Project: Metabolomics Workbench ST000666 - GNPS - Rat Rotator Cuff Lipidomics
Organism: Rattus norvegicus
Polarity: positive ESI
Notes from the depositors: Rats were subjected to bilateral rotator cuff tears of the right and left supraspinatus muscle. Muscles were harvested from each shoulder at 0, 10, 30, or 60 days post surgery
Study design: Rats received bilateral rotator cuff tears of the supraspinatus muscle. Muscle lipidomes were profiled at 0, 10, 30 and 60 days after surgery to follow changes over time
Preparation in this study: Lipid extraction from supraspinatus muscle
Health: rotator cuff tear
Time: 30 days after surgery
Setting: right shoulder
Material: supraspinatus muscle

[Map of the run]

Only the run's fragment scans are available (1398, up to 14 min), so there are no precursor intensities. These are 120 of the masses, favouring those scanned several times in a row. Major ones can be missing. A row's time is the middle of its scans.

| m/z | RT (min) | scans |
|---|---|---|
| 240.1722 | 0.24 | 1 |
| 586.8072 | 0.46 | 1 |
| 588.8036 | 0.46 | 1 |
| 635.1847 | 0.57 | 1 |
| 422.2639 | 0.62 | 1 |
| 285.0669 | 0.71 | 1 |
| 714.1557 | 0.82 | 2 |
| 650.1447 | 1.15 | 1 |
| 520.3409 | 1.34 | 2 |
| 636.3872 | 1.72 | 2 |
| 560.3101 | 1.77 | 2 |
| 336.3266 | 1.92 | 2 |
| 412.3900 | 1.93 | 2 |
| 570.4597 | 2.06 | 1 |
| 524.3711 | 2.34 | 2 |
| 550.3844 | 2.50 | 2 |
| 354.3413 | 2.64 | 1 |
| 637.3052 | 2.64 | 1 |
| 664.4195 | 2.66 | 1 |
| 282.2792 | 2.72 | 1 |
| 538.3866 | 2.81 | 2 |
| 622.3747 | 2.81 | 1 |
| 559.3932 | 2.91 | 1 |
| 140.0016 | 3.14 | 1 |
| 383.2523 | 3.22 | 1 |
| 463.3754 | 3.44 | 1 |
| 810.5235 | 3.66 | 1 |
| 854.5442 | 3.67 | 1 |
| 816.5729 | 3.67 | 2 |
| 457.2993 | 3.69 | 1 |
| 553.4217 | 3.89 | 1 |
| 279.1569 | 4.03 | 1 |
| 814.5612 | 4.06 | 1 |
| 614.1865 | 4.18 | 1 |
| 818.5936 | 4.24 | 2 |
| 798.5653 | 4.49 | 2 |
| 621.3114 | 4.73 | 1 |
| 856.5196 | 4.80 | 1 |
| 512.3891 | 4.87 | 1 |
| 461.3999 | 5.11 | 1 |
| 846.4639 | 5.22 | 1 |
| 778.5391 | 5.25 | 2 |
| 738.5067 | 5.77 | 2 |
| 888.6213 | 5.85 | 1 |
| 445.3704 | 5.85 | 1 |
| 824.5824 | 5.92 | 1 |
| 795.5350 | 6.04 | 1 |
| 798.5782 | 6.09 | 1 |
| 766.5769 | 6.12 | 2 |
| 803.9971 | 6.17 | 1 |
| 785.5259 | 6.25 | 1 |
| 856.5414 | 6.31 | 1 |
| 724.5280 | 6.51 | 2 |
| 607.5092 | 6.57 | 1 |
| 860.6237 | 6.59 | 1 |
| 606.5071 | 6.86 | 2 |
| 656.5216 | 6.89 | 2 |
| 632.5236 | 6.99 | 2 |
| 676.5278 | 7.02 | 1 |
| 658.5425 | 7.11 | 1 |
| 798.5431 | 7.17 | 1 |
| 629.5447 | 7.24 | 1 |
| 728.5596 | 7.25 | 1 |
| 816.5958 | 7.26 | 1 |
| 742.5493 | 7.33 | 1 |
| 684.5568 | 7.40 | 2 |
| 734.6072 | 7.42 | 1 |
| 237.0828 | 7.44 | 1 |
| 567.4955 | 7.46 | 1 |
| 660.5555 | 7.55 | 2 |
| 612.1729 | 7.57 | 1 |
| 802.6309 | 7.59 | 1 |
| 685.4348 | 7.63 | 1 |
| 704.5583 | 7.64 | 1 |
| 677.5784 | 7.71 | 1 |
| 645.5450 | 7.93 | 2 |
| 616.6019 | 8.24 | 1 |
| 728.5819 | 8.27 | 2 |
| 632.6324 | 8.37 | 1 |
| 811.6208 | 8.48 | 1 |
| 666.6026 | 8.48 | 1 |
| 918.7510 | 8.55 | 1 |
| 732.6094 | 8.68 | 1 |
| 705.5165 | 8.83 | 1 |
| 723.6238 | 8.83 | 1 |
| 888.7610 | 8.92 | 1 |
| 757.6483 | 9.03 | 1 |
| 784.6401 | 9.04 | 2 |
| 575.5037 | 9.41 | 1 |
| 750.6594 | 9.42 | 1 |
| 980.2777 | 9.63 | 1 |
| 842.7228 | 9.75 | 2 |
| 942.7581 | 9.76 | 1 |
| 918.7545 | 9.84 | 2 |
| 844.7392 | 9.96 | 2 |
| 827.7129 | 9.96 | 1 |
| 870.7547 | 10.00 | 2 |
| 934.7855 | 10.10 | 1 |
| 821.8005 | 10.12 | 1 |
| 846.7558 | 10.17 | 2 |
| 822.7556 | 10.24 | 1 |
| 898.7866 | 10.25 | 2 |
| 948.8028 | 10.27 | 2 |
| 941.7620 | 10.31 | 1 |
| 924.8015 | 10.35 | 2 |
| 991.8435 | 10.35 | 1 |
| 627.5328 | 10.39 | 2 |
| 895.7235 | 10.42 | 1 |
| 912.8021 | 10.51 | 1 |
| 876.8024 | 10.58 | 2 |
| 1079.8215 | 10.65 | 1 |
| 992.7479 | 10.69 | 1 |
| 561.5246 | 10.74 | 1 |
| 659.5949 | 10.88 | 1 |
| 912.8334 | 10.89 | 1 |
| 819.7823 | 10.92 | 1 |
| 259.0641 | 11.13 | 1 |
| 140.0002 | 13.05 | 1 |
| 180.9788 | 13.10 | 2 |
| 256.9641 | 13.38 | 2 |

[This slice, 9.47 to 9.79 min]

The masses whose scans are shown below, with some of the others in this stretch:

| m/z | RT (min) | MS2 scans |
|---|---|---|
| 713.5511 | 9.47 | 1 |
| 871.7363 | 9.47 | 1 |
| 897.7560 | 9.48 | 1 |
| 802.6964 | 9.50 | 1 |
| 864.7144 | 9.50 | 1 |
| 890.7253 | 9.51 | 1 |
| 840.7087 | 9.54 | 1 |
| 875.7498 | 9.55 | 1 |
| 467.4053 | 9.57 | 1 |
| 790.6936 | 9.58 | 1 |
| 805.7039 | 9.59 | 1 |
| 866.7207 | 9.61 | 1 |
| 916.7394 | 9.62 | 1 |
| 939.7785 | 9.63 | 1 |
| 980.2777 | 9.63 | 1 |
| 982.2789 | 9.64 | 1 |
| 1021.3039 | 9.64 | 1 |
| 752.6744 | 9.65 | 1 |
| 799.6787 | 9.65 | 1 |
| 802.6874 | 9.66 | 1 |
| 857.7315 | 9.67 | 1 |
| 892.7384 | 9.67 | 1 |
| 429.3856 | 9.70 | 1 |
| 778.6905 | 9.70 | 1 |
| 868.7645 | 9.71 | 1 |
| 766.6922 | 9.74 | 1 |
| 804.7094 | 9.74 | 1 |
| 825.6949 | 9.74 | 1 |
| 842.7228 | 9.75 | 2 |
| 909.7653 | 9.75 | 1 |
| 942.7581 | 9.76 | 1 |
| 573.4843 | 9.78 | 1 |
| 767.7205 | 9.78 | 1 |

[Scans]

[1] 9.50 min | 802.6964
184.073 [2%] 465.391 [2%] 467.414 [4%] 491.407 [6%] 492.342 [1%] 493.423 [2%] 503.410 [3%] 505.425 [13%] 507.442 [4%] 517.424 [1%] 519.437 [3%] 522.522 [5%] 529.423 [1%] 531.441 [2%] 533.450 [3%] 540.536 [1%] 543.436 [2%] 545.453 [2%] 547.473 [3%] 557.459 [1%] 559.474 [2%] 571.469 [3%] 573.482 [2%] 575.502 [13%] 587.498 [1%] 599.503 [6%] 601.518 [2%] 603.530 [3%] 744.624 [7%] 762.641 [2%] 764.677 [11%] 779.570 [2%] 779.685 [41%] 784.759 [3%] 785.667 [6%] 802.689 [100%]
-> Best ion formula, uncertain: C50H92NO6+. This scan alone may not settle the call. Confidence 0.67.
Peak assignments:
- 493.423 C31H57O4+
- 503.410 C32H55O4+
- 505.425 C32H57O4+
- 507.442 C32H59O4+
- 522.522 C34H68NO2+
- 531.441 C34H59O4+
- 547.473 C35H63O4+
- 559.474 C36H63O4+
- 575.502 C37H67O4+
- 599.503 C39H67O4+
- 601.518 C39H69O4+
- 744.624 C47H84O6+•
- 764.677 C47H90NO6+ loss of C3H2
- 785.667 C50H89O6+ loss of NH3
- 802.689 C50H92NO6+ precursor

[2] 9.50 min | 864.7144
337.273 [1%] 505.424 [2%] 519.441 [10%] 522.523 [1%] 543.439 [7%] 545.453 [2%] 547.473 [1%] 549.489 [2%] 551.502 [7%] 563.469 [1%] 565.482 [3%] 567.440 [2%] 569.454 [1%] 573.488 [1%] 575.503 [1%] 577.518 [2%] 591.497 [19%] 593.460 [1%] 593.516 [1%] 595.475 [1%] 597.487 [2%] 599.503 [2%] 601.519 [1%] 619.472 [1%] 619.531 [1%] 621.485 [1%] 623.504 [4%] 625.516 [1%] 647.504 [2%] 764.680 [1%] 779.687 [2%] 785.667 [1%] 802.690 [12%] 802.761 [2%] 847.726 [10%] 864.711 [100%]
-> C55H94NO6+; most likely C55H90O6 as [M+NH4]+. No structure assigned. Confidence 0.93. Class: Glycerolipids.
Peak assignments:
- 337.273 C21H37O3+
- 505.424 C32H57O4+
- 519.441 C33H59O4+
- 543.439 C35H59O4+
- 547.473 C35H63O4+
- 549.489 C35H65O4+
- 551.502 C35H67O4+
- 565.482 C35H65O5+
- 567.440 C37H59O4+
- 573.488 C37H65O4+
- 575.503 C37H67O4+
- 577.518 C37H69O4+
- 591.497 C37H67O5+
- 597.487 C39H65O4+
- 599.503 C39H67O4+
- 601.519 C39H69O4+
- 619.531 C39H71O5+
- 621.485 C41H65O4+
- 623.504 C41H67O4+
- 647.504 C43H67O4+
- 785.667 C50H89O6+ loss of C5H5N
- 864.711 C55H94NO6+ precursor

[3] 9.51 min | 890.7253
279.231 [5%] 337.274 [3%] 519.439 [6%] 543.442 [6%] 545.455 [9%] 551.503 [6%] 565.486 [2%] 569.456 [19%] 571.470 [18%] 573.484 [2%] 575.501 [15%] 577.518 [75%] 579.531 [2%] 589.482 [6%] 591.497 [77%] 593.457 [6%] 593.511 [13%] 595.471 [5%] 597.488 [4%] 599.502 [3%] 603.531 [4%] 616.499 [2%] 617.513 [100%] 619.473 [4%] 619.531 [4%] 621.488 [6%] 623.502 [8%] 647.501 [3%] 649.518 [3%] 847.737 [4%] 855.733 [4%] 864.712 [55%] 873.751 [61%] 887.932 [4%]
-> The ion is C57H96NO6+. Confidence 0.96. Class: Glycerolipids.
Peak assignments:
- 279.231 C18H31O2+
- 519.439 C33H59O4+
- 543.442 C35H59O4+
- 545.455 C35H61O4+
- 551.503 C35H67O4+
- 569.456 C37H61O4+
- 571.470 C37H63O4+
- 575.501 C37H67O4+
- 577.518 C37H69O4+
- 589.482 C37H65O5+
- 591.497 C37H67O5+
- 593.457 C39H61O4+
- 593.511 C37H69O5+
- 595.471 C39H63O4+
- 617.513 C39H69O5+
- 619.473 C41H63O4+
- 621.488 C41H65O4+
- 623.502 C41H67O4+
- 864.712 C55H94NO6+ loss of C2H2

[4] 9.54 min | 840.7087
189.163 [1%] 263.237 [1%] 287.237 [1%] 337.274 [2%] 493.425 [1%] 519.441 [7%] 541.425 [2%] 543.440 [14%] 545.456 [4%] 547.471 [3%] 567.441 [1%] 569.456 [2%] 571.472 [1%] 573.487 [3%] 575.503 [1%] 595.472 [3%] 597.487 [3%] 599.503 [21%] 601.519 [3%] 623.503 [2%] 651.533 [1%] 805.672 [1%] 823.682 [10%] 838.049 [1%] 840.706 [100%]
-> triacylglycerol; TG 50:6; C53H90O6; [M+NH4]+.
Peak assignments:
- 337.274 C21H37O3+
- 519.441 C33H59O4+
- 541.425 C35H57O4+
- 543.440 C35H59O4+
- 545.456 C35H61O4+
- 547.471 C35H63O4+
- 567.441 C37H59O4+
- 569.456 C37H61O4+
- 571.472 C37H63O4+
- 573.487 C37H65O4+
- 575.503 C37H67O4+
- 595.472 C39H63O4+
- 597.487 C39H65O4+
- 599.503 C39H67O4+
- 601.519 C39H69O4+
- 623.503 C41H67O4+
- 805.672 C53H89O5+ loss of H2O + NH3
- 823.682 C53H91O6+ loss of NH3
- 840.706 C53H94NO6+ precursor

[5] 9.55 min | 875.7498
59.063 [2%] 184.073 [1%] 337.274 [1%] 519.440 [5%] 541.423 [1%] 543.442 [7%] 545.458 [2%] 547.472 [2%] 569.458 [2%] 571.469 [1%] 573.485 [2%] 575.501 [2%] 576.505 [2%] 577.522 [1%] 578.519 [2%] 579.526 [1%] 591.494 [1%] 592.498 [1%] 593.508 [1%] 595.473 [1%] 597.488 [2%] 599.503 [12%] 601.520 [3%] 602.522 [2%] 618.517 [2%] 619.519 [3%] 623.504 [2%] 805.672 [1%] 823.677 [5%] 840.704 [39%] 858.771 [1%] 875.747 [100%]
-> Best ion formula, uncertain: C58H99O5+.

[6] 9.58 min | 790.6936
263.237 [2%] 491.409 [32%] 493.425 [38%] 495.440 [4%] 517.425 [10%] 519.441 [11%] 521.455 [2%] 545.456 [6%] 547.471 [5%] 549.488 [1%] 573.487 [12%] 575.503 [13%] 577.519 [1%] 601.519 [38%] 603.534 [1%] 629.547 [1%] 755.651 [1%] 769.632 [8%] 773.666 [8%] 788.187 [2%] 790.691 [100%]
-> triacylglycerol; TG 46:3; C49H88O6; [M+NH4]+.
Peak assignments:
- 263.237 C18H31O+
- 491.409 C31H55O4+
- 493.425 C31H57O4+
- 495.440 C31H59O4+
- 517.425 C33H57O4+
- 519.441 C33H59O4+
- 521.455 C33H61O4+
- 545.456 C35H61O4+
- 547.471 C35H63O4+
- 573.487 C37H65O4+
- 575.503 C37H67O4+
- 601.519 C39H69O4+
- 773.666 C49H89O6+ loss of NH3
- 790.691 C49H92NO6+ precursor

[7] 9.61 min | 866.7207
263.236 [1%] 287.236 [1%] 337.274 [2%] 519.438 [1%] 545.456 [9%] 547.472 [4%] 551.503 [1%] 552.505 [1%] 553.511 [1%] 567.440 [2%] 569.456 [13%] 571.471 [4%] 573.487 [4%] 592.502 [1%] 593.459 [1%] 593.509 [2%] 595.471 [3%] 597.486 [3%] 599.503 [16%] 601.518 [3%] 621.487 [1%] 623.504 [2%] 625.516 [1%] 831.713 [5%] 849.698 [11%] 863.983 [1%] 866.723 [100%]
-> The ion is C55H96NO6+. Confidence 0.99. Class: Glycerolipids.
Peak assignments:
- 287.236 C20H31O+
- 337.274 C21H37O3+
- 545.456 C35H61O4+
- 547.472 C35H63O4+
- 567.440 C37H59O4+
- 569.456 C37H61O4+
- 571.471 C37H63O4+
- 573.487 C37H65O4+
- 593.459 C39H61O4+
- 595.471 C39H63O4+
- 597.486 C39H65O4+
- 599.503 C39H67O4+
- 601.518 C39H69O4+
- 621.487 C41H65O4+
- 623.504 C41H67O4+
- 831.713 C55H93NO4+•
- 849.698 C55H93O6+ loss of NH3
- 866.723 C55H96NO6+ precursor

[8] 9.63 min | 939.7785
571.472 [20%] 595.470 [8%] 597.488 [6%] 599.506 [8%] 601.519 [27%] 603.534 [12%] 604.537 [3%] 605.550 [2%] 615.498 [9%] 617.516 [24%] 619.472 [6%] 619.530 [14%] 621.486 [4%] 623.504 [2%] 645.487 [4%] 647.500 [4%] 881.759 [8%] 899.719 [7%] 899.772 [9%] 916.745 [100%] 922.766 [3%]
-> Best ion formula, uncertain: C58H108KO6+. This ion alone may not settle the call.

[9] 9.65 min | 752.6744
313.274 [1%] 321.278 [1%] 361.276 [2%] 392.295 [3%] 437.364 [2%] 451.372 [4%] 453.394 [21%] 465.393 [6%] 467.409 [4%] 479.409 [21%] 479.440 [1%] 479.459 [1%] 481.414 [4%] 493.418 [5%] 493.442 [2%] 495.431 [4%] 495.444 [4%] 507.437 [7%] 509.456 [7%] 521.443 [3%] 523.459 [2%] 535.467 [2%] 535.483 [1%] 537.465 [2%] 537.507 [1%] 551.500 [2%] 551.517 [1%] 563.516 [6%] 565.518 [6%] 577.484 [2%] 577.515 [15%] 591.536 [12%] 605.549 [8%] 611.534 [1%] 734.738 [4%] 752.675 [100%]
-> Level 3: TG 43:1 | C46H86O6 | [M+NH4]+.
Peak assignments:
- 313.274 C19H37O3+
- 321.278 C21H37O2+
- 437.364 C27H49O4+
- 453.394 C28H53O4+
- 465.393 C29H53O4+
- 467.409 C29H55O4+
- 479.409 C30H55O4+
- 509.456 C32H61O4+
- 521.443 C32H59NO4+•
- 565.518 C36H69O4+
- 591.536 C38H71O4+
- 605.549 C39H73O4+
- 752.675 C46H90NO6+ precursor

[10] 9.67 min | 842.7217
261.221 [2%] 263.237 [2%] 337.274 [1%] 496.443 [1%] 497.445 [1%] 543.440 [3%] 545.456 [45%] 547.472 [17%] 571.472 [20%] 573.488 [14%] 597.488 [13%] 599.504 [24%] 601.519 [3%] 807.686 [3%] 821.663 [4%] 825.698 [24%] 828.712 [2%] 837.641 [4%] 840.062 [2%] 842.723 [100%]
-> triacylglycerol; TG 50:5; C53H92O6; [M+NH4]+.
Peak assignments:
- 543.440 C35H59O4+
- 545.456 C35H61O4+
- 547.472 C35H63O4+
- 571.472 C37H63O4+
- 573.488 C37H65O4+
- 597.488 C39H65O4+
- 599.504 C39H67O4+
- 601.519 C39H69O4+
- 807.686 C53H91O5+ loss of H2O + NH3
- 825.698 C53H93O6+ loss of NH3
- 828.712 C52H94NO6+ loss of CH2
- 842.723 C53H96NO6+ precursor

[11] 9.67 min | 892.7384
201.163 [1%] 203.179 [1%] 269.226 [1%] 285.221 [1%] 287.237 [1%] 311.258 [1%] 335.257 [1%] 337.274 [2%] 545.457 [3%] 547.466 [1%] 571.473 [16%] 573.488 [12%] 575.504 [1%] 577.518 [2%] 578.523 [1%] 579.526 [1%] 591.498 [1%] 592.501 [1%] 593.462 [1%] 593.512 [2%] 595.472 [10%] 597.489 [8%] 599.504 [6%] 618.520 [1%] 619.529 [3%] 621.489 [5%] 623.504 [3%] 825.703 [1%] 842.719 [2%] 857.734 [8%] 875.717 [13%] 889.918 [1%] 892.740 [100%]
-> Lipid: TG 54:8 (C57H94O6, [M+NH4]+).
Peak assignments:
- 269.226 C20H29+
- 285.221 C20H29O+
- 287.237 C20H31O+
- 311.258 C19H35O3+
- 337.274 C21H37O3+
- 545.457 C35H61O4+
- 571.473 C37H63O4+
- 573.488 C37H65O4+
- 575.504 C37H67O4+
- 577.518 C37H69O4+
- 591.498 C37H67O5+
- 593.512 C37H69O5+
- 595.472 C39H63O4+
- 597.489 C39H65O4+
- 599.504 C39H67O4+
- 619.529 C39H71O5+
- 621.489 C41H65O4+
- 623.504 C41H67O4+
- 842.719 C53H96NO6+ loss of C4H2
- 875.717 C57H95O6+ loss of NH3
- 892.740 C57H98NO6+ precursor

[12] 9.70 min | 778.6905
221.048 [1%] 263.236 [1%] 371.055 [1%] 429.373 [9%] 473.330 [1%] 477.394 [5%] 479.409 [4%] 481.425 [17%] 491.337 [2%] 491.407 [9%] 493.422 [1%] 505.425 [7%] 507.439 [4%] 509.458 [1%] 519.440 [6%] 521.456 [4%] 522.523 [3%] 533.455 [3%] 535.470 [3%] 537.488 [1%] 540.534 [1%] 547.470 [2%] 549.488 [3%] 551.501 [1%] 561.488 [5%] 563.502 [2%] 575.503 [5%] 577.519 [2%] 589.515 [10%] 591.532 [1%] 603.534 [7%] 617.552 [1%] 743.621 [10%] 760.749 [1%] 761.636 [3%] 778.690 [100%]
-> [M+NH4]+ of TG 45:2, C48H88O6 (rule-based lipid annotation).
Peak assignments:
- 263.236 C18H31O+
- 477.394 C30H53O4+
- 479.409 C30H55O4+
- 481.425 C30H57O4+
- 505.425 C32H57O4+
- 507.439 C32H59O4+
- 509.458 C32H61O4+
- 519.440 C33H59O4+
- 521.456 C33H61O4+
- 522.523 C34H68NO2+
- 533.455 C34H61O4+
- 535.470 C34H63O4+
- 537.488 C34H65O4+
- 540.534 C34H70NO3+
- 547.470 C35H63O4+
- 549.488 C35H65O4+
- 561.488 C36H65O4+
- 563.502 C36H67O4+
- 575.503 C37H67O4+
- 577.519 C37H69O4+
- 591.532 C38H71O4+
- 603.534 C39H71O4+
- 617.552 C40H73O4+
- 778.690 C48H92NO6+ precursor

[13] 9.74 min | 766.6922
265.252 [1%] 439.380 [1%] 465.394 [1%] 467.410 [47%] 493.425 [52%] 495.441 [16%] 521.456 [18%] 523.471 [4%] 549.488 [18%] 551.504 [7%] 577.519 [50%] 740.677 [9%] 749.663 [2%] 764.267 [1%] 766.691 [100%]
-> Level 3: TG 44:1 | C47H88O6 | [M+NH4]+. Only the total of carbons and double bonds is known.
Peak assignments:
- 467.410 C29H55O4+
- 493.425 C31H57O4+
- 495.441 C31H59O4+
- 521.456 C33H61O4+
- 523.471 C33H63O4+
- 549.488 C35H65O4+
- 551.504 C35H67O4+
- 577.519 C37H69O4+
- 740.677 C45H90NO6+ loss of C2H2
- 766.691 C47H92NO6+ precursor

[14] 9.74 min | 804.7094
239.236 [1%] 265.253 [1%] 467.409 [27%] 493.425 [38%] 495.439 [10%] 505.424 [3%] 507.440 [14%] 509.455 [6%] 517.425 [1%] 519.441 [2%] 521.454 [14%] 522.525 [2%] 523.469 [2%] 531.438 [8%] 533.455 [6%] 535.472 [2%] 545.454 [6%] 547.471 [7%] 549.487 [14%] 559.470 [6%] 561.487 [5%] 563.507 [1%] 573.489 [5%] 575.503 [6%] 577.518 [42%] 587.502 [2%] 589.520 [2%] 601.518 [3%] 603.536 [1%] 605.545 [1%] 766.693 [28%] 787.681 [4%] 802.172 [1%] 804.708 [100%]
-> Best ion formula, uncertain: C50H94NO6+. Confidence 0.89. Class: Glycerolipids.
Peak assignments:
- 467.409 C29H55O4+
- 493.425 C31H57O4+
- 495.439 C31H59O4+
- 505.424 C32H57O4+
- 507.440 C32H59O4+
- 509.455 C32H61O4+
- 519.441 C33H59O4+
- 533.455 C34H61O4+
- 535.472 C34H63O4+
- 547.471 C35H63O4+
- 549.487 C35H65O4+
- 559.470 C36H63O4+
- 561.487 C36H65O4+
- 573.489 C37H65O4+
- 575.503 C37H67O4+
- 577.518 C37H69O4+
- 587.502 C38H67O4+
- 589.520 C38H69O4+
- 601.518 C39H69O4+
- 766.693 C47H92NO6+ loss of C3H2
- 787.681 C50H91O6+ loss of NH3
- 804.708 C50H94NO6+ precursor

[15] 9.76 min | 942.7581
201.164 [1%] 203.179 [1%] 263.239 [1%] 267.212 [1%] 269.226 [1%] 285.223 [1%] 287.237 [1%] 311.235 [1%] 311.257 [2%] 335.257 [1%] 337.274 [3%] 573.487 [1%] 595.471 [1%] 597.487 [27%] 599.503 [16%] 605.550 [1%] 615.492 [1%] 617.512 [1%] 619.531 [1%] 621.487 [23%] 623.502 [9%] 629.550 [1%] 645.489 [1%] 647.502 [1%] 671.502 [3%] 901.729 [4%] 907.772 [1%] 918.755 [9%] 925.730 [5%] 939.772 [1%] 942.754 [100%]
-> The ion is C61H100NO6+. Confidence 0.97. Class: Glycerolipids.
Peak assignments:
- 203.179 C15H23+
- 269.226 C20H29+
- 287.237 C20H31O+
- 311.257 C19H35O3+
- 335.257 C21H35O3+
- 337.274 C21H37O3+
- 597.487 C39H65O4+
- 599.503 C39H67O4+
- 617.512 C39H69O5+
- 621.487 C41H65O4+
- 623.502 C41H67O4+
- 671.502 C45H67O4+
- 901.729 C59H97O6+ loss of C2H3N
- 925.730 C61H97O6+ loss of NH3
- 942.754 C61H100NO6+ precursor

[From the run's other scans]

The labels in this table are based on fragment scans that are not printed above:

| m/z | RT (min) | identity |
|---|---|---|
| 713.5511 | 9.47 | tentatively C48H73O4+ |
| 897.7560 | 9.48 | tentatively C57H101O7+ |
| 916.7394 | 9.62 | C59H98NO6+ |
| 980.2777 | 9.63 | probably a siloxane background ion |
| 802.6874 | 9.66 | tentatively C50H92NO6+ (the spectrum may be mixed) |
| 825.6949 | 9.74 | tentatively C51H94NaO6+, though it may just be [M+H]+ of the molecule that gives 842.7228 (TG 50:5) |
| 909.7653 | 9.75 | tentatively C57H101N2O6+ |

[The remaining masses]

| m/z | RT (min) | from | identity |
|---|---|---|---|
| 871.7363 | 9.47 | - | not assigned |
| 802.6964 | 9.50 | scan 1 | tentatively C50H92NO6+ |
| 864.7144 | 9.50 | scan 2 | probably C55H90O6 [M+NH4]+ |
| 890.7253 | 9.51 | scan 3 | C57H96NO6+ |
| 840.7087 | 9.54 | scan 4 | TG 50:6, C53H90O6 [M+NH4]+ |
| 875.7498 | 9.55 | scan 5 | tentatively C58H99O5+ |
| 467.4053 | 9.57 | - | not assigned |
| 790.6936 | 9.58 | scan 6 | TG 46:3, C49H88O6 [M+NH4]+ |
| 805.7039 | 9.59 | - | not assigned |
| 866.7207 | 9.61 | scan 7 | C55H96NO6+ |
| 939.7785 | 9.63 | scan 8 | tentatively C58H108KO6+ |
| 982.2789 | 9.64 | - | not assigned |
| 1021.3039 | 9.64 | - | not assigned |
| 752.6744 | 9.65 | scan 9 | TG 43:1, C46H86O6 [M+NH4]+ |
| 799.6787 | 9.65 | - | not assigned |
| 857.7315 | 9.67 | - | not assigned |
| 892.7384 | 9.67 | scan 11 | TG 54:8, C57H94O6 [M+NH4]+ |
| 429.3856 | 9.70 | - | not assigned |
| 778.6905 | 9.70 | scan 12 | TG 45:2, C48H88O6 [M+NH4]+ |
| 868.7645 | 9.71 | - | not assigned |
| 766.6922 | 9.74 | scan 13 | TG 44:1, C47H88O6 [M+NH4]+ |
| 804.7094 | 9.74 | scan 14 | tentatively C50H94NO6+ |
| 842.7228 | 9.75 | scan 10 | TG 50:5, C53H92O6 [M+NH4]+ |
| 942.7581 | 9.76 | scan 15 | C61H100NO6+ |
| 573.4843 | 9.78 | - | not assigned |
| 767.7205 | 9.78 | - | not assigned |